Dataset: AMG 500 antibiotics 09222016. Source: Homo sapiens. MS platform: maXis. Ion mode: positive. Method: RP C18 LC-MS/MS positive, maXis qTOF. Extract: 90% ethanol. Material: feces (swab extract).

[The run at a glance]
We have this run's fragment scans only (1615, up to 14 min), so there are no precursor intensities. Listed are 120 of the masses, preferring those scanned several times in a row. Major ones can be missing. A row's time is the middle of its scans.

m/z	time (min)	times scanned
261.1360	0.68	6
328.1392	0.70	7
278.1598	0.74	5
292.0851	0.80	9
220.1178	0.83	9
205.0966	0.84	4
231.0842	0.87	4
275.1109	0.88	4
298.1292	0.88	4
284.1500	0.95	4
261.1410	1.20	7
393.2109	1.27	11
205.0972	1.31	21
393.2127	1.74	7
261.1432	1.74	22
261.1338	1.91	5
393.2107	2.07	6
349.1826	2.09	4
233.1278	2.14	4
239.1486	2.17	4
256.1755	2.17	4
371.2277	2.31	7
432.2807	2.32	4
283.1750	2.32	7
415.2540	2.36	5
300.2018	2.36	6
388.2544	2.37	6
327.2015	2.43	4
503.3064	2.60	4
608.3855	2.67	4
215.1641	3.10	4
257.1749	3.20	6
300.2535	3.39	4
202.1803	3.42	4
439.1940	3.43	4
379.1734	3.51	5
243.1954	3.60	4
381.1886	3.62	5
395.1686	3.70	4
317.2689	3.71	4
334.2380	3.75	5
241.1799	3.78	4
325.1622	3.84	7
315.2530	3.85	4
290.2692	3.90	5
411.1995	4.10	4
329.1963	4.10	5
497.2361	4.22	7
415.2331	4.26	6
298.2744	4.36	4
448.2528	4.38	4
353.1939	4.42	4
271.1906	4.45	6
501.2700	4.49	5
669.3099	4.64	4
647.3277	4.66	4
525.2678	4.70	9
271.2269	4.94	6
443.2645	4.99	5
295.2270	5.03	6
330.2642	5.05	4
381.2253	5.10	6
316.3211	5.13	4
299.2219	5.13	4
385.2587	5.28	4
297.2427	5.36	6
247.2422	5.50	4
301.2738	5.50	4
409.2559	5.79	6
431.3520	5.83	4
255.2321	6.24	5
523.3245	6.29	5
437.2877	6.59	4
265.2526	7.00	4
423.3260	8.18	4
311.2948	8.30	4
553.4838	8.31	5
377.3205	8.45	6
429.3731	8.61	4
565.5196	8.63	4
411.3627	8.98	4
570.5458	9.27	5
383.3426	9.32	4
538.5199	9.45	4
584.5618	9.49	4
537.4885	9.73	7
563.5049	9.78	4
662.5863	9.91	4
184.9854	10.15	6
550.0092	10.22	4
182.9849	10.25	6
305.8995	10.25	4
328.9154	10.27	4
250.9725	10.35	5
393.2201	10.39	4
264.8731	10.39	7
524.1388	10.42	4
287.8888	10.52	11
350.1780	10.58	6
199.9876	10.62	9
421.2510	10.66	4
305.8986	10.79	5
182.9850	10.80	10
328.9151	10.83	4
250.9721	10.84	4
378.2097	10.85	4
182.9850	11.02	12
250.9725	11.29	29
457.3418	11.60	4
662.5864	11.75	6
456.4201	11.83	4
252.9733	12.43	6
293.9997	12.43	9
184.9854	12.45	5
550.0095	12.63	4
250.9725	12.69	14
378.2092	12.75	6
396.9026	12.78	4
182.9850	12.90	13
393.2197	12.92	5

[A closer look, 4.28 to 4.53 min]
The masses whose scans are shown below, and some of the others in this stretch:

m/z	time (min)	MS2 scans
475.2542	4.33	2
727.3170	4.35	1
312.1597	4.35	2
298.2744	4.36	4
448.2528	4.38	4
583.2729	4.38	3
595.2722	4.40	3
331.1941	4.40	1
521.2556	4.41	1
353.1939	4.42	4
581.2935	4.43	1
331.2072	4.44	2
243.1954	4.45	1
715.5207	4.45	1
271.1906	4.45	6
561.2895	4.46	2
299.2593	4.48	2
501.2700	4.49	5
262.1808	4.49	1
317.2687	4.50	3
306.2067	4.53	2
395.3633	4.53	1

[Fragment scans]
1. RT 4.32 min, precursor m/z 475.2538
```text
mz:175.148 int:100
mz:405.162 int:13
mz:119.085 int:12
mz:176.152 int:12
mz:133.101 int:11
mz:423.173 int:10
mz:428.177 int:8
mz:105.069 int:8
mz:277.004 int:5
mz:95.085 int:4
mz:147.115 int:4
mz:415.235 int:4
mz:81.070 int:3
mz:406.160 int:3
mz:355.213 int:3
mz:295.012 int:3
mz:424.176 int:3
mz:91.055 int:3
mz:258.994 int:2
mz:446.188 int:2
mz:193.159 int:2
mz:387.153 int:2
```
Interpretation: Best ion formula, uncertain: C23H39O10+. A better scan would help confirm this. (p = 0.89).
Assigned peaks: 175.148 = C13H19+; 147.115 = C11H15+; 133.101 = C10H13+; 119.085 = C9H11+; 105.069 = C8H9+; 95.085 = C7H11+

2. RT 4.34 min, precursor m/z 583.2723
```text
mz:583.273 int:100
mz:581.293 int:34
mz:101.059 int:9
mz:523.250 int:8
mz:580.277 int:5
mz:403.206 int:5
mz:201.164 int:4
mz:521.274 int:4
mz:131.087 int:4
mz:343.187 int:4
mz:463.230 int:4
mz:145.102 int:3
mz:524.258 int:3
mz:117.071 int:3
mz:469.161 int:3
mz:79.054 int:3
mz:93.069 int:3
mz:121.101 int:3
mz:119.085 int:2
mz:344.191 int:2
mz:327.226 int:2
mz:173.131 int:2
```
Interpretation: Best ion formula, uncertain: C27H44NaO12+.

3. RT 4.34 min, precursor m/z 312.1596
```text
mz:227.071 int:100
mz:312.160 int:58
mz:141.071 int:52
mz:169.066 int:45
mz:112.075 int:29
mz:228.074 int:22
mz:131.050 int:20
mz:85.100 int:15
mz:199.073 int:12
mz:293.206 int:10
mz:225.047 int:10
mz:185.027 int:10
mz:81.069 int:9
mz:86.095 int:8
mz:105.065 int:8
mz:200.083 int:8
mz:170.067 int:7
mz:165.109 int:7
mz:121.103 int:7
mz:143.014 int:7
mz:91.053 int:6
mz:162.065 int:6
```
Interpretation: Ion formula C19H22NO3+; adduct and structure open. A better scan would help confirm this.

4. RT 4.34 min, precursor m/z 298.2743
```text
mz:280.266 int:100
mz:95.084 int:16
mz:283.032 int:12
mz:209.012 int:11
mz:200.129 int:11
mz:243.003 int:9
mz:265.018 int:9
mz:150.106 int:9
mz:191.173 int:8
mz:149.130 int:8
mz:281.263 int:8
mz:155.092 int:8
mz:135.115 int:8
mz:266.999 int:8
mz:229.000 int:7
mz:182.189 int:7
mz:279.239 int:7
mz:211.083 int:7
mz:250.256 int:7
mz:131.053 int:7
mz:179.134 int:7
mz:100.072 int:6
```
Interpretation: Ion formula C18H36NO2+; adduct and structure open.

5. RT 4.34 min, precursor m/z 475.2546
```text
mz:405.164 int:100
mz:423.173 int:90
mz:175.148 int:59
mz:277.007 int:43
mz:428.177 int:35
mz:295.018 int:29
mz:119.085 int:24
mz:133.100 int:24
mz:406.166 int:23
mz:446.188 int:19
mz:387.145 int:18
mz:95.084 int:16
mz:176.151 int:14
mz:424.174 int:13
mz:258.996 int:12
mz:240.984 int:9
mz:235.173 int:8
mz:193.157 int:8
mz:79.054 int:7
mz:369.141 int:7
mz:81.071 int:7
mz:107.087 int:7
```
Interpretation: Best ion formula, uncertain: C23H39O10+. A better scan would help confirm this. Some main peaks are unassigned, so the spectrum may be mixed.

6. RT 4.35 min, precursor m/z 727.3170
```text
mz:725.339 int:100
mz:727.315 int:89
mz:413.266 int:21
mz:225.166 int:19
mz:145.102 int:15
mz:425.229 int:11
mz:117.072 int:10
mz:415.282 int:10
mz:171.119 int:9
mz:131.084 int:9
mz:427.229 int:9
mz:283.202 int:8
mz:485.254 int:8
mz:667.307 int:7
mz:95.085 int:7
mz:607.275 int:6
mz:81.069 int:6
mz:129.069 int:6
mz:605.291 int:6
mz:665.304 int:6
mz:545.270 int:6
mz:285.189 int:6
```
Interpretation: By mass alone: 81.069 C6H9+.

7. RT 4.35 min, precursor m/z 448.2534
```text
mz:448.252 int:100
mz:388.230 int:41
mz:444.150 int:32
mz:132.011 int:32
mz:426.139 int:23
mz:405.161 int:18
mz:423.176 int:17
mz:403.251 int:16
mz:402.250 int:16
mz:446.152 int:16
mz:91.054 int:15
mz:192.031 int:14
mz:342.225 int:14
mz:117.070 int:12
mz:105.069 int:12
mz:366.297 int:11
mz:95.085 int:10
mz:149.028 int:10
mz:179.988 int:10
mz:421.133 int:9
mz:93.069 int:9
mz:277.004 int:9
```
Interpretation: Losses from the precursor: C2H4O2 to 388.230. By mass alone: 95.085 C7H11+, 91.054 C7H7+.

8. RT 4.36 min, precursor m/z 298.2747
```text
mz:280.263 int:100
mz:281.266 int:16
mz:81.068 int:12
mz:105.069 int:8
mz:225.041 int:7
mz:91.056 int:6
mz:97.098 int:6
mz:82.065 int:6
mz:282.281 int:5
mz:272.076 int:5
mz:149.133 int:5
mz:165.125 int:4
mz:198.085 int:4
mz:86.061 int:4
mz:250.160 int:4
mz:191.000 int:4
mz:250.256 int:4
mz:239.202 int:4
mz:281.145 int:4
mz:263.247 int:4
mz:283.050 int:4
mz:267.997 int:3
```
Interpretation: Ion formula C18H36NO2+; adduct and structure open. (p = 0.90).
Assigned peaks: 280.263 = C18H34NO+ loss of H2O; 105.069 = C8H9+; 82.065 = C5H8N+

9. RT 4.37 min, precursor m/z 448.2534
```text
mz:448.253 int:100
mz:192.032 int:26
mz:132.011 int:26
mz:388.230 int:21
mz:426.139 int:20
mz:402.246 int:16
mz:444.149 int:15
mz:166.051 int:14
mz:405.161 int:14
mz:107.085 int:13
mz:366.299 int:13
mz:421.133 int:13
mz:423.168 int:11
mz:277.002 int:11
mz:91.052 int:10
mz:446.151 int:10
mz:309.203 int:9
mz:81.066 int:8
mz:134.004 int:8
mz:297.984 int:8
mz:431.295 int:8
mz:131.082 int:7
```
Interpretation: Losses from the precursor: CH2O2 to 402.246, C2H4O2 to 388.230. By mass alone: 107.085 C8H11+.

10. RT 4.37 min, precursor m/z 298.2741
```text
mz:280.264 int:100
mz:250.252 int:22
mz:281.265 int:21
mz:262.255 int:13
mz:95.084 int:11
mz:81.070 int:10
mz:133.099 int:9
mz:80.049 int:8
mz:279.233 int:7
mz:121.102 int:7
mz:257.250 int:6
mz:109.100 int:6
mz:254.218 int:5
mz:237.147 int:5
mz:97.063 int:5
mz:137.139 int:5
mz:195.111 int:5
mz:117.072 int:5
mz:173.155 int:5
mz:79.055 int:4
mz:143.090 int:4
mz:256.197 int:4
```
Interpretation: Ion formula C18H36NO2+; adduct and structure open.

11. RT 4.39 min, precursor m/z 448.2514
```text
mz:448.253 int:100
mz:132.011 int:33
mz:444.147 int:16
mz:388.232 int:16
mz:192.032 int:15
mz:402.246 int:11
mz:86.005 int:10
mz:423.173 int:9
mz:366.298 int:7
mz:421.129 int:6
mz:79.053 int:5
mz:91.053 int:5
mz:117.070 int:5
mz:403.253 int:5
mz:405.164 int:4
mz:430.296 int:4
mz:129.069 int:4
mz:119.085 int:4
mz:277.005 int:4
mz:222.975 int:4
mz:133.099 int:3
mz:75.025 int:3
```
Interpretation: By mass alone: 119.085 C9H11+.

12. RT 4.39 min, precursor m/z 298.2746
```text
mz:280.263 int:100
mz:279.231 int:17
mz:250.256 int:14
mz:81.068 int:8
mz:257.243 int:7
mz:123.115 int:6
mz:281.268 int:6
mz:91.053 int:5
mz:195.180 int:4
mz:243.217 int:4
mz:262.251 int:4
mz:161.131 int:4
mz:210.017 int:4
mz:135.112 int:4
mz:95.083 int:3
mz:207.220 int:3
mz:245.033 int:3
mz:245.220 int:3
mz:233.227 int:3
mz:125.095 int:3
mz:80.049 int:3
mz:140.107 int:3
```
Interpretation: C18H36NO2+; most likely C18H35NO2 as [M+H]+. No structure assigned. (p = 0.93).
Assigned peaks: 280.263 = C18H34NO+ loss of H2O; 161.131 = C12H17+; 123.115 = C9H15+ loss of C9H21NO2

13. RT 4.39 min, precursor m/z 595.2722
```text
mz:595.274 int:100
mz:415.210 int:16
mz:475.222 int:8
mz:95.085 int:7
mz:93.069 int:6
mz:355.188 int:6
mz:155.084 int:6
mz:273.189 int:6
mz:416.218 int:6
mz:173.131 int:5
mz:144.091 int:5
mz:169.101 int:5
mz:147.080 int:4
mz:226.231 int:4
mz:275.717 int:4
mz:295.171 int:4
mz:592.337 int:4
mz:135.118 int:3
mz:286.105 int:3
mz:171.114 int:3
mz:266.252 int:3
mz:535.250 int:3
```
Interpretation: Best ion formula, uncertain: C28H44NaO12+. A better scan would help confirm this.

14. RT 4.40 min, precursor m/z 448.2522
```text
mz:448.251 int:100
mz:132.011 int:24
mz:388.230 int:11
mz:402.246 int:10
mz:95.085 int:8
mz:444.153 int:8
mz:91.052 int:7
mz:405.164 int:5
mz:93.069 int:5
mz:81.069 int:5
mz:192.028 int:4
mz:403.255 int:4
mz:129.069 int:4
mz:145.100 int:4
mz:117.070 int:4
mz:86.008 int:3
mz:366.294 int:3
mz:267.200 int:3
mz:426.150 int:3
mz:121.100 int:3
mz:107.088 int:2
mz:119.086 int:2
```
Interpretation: Losses from the precursor: C2H4O2 to 388.230. By mass alone: 129.069 C10H9+, 119.086 C9H11+, 117.070 C9H9+, 95.085 C7H11+, 93.069 C7H9+, 81.069 C6H9+.

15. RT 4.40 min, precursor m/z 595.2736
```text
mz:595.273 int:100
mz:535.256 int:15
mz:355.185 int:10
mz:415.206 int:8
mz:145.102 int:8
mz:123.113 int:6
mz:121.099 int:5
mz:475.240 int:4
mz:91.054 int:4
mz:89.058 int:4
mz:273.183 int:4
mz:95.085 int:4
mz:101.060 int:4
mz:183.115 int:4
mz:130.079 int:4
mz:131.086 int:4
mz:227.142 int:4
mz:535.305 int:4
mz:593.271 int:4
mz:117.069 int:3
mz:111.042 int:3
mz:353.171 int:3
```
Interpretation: Best ion formula, uncertain: C28H44NaO12+. A better scan would help confirm this.

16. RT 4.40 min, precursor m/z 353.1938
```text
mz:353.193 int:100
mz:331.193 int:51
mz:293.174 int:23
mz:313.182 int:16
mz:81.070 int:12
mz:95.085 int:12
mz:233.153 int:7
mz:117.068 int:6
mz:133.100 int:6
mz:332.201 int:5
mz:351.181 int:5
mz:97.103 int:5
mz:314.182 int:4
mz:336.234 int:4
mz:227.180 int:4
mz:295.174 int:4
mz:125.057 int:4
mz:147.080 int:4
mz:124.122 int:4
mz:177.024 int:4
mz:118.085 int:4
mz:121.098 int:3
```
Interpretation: Best ion formula, uncertain: C17H30NaO6+. A better scan would help confirm this.

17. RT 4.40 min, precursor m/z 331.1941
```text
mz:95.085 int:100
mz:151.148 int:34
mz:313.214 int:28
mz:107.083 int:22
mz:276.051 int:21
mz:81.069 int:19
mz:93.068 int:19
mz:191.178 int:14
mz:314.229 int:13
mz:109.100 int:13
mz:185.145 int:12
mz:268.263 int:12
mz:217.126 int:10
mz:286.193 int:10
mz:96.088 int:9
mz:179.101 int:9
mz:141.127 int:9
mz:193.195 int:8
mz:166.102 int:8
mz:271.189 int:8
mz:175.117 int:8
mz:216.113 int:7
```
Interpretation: Tentative formulas, best first: C17H31O4S+, score 0.09. By mass alone: 151.148 C11H19+, 141.127 C9H17O+, 109.100 C8H13+, 95.085 C7H11+.

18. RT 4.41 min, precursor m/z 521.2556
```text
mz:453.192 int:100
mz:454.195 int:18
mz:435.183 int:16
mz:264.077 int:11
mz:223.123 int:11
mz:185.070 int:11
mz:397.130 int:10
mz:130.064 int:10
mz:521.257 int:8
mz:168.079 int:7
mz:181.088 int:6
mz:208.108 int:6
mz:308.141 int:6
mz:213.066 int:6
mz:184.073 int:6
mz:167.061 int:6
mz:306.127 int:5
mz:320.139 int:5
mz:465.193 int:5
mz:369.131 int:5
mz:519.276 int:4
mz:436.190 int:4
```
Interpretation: Losses from the precursor: C5H8 to 453.192. By mass alone: 130.064 C9H8N+.

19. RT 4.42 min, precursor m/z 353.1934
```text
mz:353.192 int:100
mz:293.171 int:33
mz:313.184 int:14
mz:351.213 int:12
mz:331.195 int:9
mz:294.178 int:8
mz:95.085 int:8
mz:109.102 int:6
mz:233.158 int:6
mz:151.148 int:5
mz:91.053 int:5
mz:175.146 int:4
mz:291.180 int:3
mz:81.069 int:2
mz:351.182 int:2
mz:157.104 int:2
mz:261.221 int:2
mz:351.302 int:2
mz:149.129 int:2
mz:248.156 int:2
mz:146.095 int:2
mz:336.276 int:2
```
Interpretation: Best ion formula, uncertain: C17H30NaO6+.

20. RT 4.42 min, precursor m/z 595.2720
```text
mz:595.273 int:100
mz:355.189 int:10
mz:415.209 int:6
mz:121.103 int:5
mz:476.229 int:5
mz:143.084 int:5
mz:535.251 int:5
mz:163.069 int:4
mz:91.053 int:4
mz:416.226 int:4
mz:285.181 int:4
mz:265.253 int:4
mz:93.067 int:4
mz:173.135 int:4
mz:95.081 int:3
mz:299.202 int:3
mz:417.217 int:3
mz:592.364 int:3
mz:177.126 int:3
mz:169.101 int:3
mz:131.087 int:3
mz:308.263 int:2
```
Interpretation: Best ion formula, uncertain: C28H44NaO12+.

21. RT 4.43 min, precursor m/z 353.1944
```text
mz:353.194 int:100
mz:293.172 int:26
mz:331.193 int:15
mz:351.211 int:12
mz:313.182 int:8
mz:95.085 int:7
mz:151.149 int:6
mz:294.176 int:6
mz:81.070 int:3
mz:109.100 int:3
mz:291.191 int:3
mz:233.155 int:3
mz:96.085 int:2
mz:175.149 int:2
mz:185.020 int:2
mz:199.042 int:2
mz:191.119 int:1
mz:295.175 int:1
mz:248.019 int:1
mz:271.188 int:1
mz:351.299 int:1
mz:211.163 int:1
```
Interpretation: Best ion formula, uncertain: C17H30NaO6+. A better scan would help confirm this.

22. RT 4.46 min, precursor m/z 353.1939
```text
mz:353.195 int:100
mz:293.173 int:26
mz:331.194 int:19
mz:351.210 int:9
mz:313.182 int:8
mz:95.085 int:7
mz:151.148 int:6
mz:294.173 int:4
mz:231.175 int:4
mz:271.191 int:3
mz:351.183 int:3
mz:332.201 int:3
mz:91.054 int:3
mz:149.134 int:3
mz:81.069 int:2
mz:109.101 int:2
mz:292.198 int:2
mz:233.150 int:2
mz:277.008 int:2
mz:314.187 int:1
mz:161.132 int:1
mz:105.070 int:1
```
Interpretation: Losses from the precursor: C2H4O2 to 293.173. By mass alone: 161.132 C12H17+, 109.101 C8H13+, 105.070 C8H9+, 95.085 C7H11+, 91.054 C7H7+.

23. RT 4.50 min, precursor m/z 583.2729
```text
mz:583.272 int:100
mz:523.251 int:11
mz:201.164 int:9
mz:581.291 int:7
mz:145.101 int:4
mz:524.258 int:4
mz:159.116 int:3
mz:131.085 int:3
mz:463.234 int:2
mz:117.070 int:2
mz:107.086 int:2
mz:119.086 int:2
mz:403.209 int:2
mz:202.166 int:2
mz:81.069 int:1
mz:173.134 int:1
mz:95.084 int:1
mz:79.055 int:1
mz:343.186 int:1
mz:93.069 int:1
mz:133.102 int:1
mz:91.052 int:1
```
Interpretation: Best ion formula, uncertain: C27H44NaO12+. A better scan would help confirm this. (p = 0.78).
Assigned peaks: 583.272 = precursor; 523.251 = C27H39O10+; 403.209 = C21H32NaO6+ loss of C6H12O6; 343.186 = C19H28NaO4+; 201.164 = C15H21+; 159.116 = C12H15+; 145.101 = C11H13+; 133.102 = C10H13+; 131.085 = C10H11+; 119.086 = C9H11+; 117.070 = C9H9+; 93.069 = C7H9+; 81.069 = C6H9+; 79.055 = C6H7+

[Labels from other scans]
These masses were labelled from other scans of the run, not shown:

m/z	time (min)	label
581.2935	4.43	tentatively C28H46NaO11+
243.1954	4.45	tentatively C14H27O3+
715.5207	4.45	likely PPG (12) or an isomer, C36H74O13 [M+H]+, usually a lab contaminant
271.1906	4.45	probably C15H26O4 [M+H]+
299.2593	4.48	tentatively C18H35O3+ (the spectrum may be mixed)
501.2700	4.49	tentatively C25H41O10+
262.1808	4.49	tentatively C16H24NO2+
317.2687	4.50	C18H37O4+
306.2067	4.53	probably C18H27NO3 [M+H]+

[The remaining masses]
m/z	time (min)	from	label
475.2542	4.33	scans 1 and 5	tentatively C23H39O10+
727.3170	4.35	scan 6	no label
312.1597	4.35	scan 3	probably C19H22NO3+
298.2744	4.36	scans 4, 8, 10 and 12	probably C18H35NO2 [M+H]+
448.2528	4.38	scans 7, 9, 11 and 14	no label
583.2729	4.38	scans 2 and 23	tentatively C27H44NaO12+
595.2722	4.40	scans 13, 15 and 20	tentatively C28H44NaO12+
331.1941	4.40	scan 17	no label
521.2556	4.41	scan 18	no label
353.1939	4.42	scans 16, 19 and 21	tentatively C17H30NaO6+
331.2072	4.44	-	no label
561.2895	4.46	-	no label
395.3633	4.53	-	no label